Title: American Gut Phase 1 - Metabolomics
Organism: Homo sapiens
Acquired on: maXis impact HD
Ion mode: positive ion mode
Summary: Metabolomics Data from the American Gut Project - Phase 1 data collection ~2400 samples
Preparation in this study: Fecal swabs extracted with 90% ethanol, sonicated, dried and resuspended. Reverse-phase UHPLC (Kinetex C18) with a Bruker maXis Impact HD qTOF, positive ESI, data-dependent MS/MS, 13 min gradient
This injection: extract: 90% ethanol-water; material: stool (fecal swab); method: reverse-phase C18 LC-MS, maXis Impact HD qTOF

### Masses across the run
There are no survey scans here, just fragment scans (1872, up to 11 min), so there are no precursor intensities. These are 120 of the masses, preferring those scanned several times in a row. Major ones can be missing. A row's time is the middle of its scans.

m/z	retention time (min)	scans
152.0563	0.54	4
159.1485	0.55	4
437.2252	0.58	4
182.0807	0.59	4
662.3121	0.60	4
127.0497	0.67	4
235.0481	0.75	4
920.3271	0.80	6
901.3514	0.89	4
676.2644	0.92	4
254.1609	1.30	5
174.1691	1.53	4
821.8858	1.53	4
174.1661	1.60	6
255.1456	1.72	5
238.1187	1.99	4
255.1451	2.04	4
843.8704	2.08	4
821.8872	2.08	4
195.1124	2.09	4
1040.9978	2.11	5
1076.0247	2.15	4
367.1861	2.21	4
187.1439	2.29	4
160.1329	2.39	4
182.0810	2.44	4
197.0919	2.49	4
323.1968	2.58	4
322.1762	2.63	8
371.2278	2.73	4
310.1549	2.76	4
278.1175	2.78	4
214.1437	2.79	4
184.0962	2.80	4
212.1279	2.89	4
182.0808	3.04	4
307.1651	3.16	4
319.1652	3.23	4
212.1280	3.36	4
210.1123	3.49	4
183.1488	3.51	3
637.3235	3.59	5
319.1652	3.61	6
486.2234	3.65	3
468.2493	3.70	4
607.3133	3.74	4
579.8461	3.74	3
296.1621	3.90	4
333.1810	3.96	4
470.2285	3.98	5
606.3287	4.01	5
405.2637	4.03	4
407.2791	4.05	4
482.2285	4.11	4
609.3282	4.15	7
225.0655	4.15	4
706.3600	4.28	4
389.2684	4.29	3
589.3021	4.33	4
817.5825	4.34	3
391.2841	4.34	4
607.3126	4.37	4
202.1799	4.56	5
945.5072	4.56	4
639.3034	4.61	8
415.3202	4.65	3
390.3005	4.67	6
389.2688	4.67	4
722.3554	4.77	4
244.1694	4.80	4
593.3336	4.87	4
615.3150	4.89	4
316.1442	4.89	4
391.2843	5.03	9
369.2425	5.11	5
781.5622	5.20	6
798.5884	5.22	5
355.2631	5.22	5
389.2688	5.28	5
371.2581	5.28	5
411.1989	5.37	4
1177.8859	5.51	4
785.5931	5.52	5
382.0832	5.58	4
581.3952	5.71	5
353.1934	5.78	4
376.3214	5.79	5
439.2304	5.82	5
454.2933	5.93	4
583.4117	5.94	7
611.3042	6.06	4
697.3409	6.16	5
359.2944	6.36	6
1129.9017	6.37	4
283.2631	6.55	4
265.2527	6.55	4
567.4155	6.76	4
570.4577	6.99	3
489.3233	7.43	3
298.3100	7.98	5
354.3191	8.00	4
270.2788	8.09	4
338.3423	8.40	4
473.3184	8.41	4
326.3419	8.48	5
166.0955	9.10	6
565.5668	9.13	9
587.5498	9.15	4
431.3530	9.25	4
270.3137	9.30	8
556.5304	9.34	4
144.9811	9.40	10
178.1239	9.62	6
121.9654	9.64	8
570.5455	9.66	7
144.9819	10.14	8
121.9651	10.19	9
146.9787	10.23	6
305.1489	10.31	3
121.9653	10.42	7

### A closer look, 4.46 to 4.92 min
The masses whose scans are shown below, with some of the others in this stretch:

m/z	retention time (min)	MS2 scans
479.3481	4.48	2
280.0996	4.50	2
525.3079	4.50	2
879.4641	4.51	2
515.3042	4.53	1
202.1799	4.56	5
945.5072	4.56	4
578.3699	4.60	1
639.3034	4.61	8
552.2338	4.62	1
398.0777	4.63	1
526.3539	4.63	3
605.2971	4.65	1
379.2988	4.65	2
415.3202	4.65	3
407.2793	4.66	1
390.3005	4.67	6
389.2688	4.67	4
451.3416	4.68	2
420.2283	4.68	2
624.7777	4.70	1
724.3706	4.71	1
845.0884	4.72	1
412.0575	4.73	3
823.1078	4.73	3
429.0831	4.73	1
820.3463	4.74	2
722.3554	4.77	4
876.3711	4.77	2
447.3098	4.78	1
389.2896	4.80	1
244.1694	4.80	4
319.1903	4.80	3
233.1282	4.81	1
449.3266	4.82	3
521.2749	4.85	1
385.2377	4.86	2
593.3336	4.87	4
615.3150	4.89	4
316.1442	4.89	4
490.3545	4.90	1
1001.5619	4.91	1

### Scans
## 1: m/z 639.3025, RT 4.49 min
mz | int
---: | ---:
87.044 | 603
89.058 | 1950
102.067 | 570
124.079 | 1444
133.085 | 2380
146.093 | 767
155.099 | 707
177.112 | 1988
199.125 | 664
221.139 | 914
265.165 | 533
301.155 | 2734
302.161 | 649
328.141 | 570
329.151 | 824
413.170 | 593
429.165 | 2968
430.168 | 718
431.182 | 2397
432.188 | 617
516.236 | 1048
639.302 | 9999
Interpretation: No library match. Candidate ion formulas, none certain: C33H43N4O9+ 0.12. Small ions: 87.044 C4H7O2+.

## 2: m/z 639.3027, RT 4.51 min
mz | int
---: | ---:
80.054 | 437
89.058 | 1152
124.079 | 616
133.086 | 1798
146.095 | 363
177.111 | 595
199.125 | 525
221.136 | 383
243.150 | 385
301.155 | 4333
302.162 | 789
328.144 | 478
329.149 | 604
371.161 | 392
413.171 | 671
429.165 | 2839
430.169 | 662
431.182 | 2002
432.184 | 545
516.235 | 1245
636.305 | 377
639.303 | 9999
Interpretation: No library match. Candidate ion formulas, none certain: C33H43N4O9+ 0.11. Small ions: 133.086 C6H13O3+. Commonly read as 133.086 (polyethylene glycol unit), though other structures fit.

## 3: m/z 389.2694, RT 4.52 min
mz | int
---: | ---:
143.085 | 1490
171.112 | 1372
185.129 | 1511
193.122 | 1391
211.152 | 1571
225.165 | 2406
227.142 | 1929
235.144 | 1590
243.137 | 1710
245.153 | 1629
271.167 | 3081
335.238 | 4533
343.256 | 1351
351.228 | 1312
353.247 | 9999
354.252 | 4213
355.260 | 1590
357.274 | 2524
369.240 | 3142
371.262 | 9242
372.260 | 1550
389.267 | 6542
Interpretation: Composition C24H37O4+; not identified further. A better scan would help confirm this.

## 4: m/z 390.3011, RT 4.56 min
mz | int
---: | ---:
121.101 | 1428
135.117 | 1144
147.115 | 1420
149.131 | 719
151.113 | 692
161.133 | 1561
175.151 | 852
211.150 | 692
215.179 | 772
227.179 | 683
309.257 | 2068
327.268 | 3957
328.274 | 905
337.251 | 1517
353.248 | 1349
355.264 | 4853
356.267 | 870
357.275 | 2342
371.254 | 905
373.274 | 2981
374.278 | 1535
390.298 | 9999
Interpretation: Composition C24H40NO3+; not identified further. Estimated probability 0.97.
Peak formulas, by exact mass: 390.298 = C24H40NO3+ (precursor); 373.274 = C24H37O3+; 355.264 = C24H35O2+; 337.251 = C24H33O+; 327.268 = C23H35O+; 309.257 = C23H33+; 227.179 = C17H23+; 215.179 = C16H23+; 149.131 = C11H17+; 135.117 = C10H15+; 121.101 = C9H13+

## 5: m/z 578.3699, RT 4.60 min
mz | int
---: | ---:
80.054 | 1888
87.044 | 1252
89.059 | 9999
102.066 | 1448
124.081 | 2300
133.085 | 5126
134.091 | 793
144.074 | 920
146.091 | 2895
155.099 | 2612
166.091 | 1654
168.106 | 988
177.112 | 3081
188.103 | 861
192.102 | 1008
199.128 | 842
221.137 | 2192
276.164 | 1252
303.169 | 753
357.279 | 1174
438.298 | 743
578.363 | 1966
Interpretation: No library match. Formula: undetermined. Small ions: 146.091 C5H12N3O2+, 89.059 C4H9O2+, 87.044 C4H7O2+. Commonly read as 89.059 (polyethylene glycol unit), though other structures fit.

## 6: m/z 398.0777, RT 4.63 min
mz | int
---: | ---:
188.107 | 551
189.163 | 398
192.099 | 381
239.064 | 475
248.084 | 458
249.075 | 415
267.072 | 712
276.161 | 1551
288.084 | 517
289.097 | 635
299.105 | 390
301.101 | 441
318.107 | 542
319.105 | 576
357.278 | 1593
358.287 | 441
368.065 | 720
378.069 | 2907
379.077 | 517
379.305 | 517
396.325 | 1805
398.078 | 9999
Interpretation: Ion formula probably C17H15F3N3O3S+.

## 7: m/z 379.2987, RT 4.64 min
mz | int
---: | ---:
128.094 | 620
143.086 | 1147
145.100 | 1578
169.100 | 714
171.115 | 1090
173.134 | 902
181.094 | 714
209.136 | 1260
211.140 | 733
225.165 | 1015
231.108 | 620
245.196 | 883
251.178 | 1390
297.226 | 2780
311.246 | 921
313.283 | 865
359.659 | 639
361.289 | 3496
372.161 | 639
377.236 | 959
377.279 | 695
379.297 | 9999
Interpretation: Ion formula probably C27H39O+.

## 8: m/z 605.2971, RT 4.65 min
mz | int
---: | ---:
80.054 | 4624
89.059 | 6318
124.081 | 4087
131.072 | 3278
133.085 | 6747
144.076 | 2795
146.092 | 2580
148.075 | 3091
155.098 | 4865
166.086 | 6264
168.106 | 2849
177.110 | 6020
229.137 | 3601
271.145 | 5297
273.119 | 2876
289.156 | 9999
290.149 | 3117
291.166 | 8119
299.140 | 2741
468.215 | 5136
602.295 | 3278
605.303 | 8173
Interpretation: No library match. Formula: undetermined. Small ions: 144.076 C5H10N3O2+, 133.085 C6H13O3+, 89.059 C4H9O2+. Commonly read as 133.085 (polyethylene glycol unit), 89.059 (polyethylene glycol unit), though other structures fit.

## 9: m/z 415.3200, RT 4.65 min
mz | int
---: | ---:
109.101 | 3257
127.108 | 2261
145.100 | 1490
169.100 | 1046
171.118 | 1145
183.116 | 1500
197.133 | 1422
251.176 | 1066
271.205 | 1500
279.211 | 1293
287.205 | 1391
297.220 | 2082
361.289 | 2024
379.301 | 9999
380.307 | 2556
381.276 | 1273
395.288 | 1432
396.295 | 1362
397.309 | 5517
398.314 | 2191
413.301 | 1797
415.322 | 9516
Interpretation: Composition C27H43O3+; not identified further. Estimated probability 1.00. Likely class: Steroids and steroid derivatives.
Structure candidates for C27H44O4 [M+H-H2O]+, most likely first: Calcitetrol, C=C1C(=CC=C2CCCC3(C)C2CCC3C(C)CCC(O)C(C)(C)O)CC(O)CC1O, p=0.10; other, p=0.90
Peak formulas, by exact mass: 415.322 = C27H43O3+ (precursor); 397.309 = C27H41O2+; 381.276 = C26H37O2+; 380.307 = C27H40O+•; 379.301 = C27H39O+; 361.289 = C27H37+; 297.220 = C21H29O+; 271.205 = C19H27O+; 183.116 = C14H15+; 169.100 = C13H13+; 145.100 = C11H13+; 109.101 = C8H13+

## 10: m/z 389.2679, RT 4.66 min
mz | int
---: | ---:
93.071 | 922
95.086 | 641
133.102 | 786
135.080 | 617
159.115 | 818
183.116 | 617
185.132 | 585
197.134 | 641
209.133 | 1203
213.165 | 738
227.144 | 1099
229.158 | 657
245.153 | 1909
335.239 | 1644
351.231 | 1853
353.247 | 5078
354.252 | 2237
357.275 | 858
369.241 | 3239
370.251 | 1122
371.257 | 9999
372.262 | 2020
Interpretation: Tentatively 7-Ketodeoxycholic acid, CC(CCC(=O)O)C1CCC2C3C(=O)CC4CC(O)CCC4(C)C3CC(O)C12C (C24H38O5, [M+H-H2O]+). Estimated probability 0.65. Likely class: Steroids and steroid derivatives.
Structure candidates, most likely first: 7-Ketodeoxycholic acid, CC(CCC(=O)O)C1CCC2C3C(=O)CC4CC(O)CCC4(C)C3CC(O)C12C as [M+H-H2O]+, p=0.65; CC(CCC(=O)O)C1CCC2C3=CCC4CC(O)CCC4(C)C3=CC(O)C21C as [M+H]+, p=0.04; other, p=0.31
Peak formulas, by exact mass: 371.257 = C24H35O3+; 370.251 = C24H34O3+•; 353.247 = C24H33O2+; 245.153 = C16H21O2+; 229.158 = C16H21O+; 209.133 = C16H17+; 185.132 = C14H17+; 183.116 = C14H15+; 135.080 = C9H11O+

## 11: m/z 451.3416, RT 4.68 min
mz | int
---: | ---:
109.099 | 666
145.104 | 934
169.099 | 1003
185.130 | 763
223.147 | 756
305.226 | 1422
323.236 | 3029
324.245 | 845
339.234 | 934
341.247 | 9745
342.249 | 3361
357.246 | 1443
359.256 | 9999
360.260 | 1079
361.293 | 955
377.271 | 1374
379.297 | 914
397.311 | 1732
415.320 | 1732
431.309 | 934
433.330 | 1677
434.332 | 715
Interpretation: Ion C27H47O5+, likely [M+H]+ of C27H46O5; structure open. Much of the strong signal is not assigned to this ion.

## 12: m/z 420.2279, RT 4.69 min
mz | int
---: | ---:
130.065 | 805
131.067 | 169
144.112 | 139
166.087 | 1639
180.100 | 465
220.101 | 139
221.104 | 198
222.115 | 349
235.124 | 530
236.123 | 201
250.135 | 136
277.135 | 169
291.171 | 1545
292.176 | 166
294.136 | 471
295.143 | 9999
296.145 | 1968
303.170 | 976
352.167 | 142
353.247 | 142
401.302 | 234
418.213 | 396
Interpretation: Ion formula probably C25H30N3O3+. Estimated probability 0.61.
Peak formulas, by exact mass: 303.170 = C17H23N2O3+; 295.143 = C18H19N2O2+; 291.171 = C16H23N2O3+; 166.087 = C9H12NO2+; 130.065 = C9H8N+

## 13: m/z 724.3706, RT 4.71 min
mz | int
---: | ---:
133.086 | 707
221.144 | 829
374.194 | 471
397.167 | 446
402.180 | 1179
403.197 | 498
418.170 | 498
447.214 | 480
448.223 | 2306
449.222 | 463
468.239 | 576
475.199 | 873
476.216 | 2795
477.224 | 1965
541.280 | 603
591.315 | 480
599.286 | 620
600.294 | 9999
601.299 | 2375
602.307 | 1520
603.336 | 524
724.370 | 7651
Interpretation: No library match. Candidate ion formulas, none certain: C40H54NO11+ 0.17. Small ions: 133.086 C6H13O3+.

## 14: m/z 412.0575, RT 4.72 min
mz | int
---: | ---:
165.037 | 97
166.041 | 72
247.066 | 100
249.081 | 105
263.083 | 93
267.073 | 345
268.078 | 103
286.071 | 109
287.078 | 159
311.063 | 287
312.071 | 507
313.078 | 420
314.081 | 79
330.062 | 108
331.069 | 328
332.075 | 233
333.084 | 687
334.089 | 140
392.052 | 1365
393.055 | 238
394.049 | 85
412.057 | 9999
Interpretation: Composition C17H13F3N3O4S+; not identified further. Estimated probability 1.00.
Peak formulas, by exact mass: 412.057 = C17H13F3N3O4S+ (precursor); 392.052 = C17H12F2N3O4S+; 333.084 = C17H12F3N2O2+; 332.075 = C17H11F3N2O2+•; 331.069 = C17H10F3N2O2+; 287.078 = C16H10F3N2+; 263.083 = C13H12FN2O3+; 249.081 = C16H10FN2+

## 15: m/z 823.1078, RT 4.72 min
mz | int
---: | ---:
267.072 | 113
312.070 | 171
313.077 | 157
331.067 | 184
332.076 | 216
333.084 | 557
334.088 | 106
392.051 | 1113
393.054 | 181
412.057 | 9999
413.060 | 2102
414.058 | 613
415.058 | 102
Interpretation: Composition C34H25F6N6O8S2+; not identified further. Estimated probability 0.98. Likely class: Azoles.

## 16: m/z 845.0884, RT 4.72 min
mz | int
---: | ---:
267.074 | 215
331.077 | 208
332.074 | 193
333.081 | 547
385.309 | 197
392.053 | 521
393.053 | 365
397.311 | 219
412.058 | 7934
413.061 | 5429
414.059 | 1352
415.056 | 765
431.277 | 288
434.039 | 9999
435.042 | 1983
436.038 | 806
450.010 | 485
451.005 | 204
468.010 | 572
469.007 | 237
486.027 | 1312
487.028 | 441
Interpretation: Ion formula probably C34H24F6N6NaO8S2+. Estimated probability 0.76.

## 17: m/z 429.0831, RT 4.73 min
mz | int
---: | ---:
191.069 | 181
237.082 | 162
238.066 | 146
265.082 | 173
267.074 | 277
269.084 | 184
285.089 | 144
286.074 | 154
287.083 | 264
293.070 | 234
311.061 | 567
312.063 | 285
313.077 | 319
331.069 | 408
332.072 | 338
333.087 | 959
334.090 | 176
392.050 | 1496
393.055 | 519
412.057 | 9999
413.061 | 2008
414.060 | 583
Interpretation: Ion formula probably C17H16F3N4O4S+. Another ion of the same compound would help confirm this. Estimated probability 0.65.
Peak formulas, by exact mass: 412.057 = C17H13F3N3O4S+; 333.087 = C14H16F3N2O2S+

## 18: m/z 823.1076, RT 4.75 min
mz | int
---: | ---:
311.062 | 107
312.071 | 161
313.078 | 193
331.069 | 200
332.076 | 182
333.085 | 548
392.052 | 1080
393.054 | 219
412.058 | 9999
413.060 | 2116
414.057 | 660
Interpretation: Composition C34H25F6N6O8S2+; not identified further. Estimated probability 0.98. Likely class: Azoles.

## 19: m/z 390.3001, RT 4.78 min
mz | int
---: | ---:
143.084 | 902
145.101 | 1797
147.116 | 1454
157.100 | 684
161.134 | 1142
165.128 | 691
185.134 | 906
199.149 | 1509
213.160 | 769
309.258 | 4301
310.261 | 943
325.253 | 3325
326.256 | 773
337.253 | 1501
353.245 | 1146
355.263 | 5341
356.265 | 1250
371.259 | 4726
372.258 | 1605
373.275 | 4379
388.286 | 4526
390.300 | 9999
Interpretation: Composition C24H40NO3+; not identified further. A better scan would help confirm this. Estimated probability 0.96.
Peak formulas, by exact mass: 390.300 = C24H40NO3+ (precursor); 373.275 = C24H37O3+; 355.263 = C24H35O2+; 337.253 = C24H33O+; 325.253 = C23H33O+; 309.258 = C23H33+; 157.100 = C12H13+; 147.116 = C11H15+; 145.101 = C11H13+; 143.084 = C11H11+

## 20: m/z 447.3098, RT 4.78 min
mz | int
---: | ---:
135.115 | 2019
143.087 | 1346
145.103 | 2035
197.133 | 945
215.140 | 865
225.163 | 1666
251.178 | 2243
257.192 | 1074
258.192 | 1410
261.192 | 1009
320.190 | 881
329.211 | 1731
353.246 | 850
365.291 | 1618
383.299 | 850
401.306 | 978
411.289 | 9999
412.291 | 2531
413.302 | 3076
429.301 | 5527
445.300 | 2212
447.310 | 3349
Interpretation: Composition C27H43O5+; not identified further.

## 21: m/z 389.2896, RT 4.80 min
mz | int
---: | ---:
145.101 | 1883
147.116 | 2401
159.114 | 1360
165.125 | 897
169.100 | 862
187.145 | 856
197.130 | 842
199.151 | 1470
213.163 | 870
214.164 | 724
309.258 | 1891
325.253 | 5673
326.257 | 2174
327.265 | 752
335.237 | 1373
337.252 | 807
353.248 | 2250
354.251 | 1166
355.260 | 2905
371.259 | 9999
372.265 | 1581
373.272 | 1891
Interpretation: Ion formula probably C24H38NO3+. What was isolated is the M+1 isotope of that ion. Estimated probability 0.59.

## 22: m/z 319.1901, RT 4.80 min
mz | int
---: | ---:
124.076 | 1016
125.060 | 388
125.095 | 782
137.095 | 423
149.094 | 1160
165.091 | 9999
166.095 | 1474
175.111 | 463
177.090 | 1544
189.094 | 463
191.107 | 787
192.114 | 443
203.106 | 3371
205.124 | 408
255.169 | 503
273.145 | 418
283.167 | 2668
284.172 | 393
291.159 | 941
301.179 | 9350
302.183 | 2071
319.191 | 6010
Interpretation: Ion C19H27O4+, likely [M+H]+ of C19H26O4; structure open. Estimated probability 0.86.
Structure candidates for C19H26O4 [M+H]+, most likely first: Cc1c(C)c2c(c(C)c1O)C=CC(C)(CCCC(C)C(=O)O)O2 (in silico), p=0.11; other, p=0.89
Peak formulas, by exact mass: 319.191 = C19H27O4+ (precursor); 301.179 = C19H25O3+; 291.159 = C17H23O4+; 283.167 = C19H23O2+; 203.106 = C13H15O2+; 177.090 = C11H13O2+; 175.111 = C12H15O+; 165.091 = C10H13O2+; 125.095 = C8H13O+

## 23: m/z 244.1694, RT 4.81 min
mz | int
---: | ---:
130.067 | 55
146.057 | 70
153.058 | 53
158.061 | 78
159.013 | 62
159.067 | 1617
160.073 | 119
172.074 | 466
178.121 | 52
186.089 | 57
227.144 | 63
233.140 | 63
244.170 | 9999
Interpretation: Ion C16H22NO+, likely [M+H]+ of C16H21NO; structure open. A better scan would help confirm this. Estimated probability 0.78.
Peak formulas, by exact mass: 244.170 = C16H22NO+ (precursor); 172.074 = C11H10NO+; 159.067 = C10H9NO+•; 158.061 = C10H8NO+

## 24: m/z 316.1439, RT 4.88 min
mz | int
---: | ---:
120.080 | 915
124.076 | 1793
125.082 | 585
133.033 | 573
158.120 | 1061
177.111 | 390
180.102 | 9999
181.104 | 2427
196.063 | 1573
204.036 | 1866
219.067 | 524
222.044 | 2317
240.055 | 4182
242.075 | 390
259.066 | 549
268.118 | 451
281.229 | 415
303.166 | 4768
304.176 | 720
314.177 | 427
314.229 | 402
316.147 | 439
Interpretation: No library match. Formula: undetermined. Small ions: 124.076 C7H10NO+, 120.080 C8H10N+.

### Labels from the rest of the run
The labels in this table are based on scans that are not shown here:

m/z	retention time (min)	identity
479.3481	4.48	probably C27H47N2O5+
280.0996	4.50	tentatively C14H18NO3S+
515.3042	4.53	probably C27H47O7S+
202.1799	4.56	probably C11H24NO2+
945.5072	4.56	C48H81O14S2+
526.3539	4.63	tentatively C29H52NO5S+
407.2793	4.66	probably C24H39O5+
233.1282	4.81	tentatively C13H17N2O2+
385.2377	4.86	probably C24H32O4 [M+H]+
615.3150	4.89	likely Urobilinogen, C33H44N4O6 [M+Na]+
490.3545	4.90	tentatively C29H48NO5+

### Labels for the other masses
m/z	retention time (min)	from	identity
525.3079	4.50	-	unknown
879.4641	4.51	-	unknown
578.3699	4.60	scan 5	unknown
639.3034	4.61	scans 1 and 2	unknown
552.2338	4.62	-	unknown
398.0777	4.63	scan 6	tentatively C17H15F3N3O3S+
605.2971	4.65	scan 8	unknown
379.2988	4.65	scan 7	tentatively C27H39O+
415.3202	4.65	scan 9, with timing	probably [M+H-2H2O]+ of the molecule that gives 451.3416 (C27H46O5)
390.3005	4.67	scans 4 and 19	C24H40NO3+
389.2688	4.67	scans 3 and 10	tentatively 7-Ketodeoxycholic acid, C24H38O5 [M+H-H2O]+
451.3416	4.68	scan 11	probably C27H46O5 [M+H]+ (the spectrum may be mixed)
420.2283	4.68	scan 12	tentatively C25H30N3O3+
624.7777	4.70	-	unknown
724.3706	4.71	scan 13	unknown
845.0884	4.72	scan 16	tentatively C34H24F6N6NaO8S2+
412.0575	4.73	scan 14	C17H13F3N3O4S+
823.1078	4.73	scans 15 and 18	C34H25F6N6O8S2+
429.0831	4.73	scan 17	tentatively C17H16F3N4O4S+
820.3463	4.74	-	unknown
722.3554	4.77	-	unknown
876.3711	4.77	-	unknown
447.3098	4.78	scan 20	probably C27H43O5+
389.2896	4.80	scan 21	perhaps an isotope peak of C24H38NO3+
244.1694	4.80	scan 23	probably C16H21NO [M+H]+
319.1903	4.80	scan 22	probably C19H26O4 [M+H]+
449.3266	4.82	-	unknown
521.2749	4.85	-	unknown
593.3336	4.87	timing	probably [M+H]+ of the molecule that gives 615.3150 (likely Urobilinogen)
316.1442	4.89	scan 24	unknown
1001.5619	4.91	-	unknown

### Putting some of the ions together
- At 4.68 min, 2 masses probably come from one molecule, C27H46O5: 451.3416 [M+H]+ and 415.3202 [M+H-2H2O]+.
- At 4.89 min, 2 masses probably come from one molecule, likely Urobilinogen (C33H44N4O6): 615.3150 [M+Na]+ and 593.3336 [M+H]+.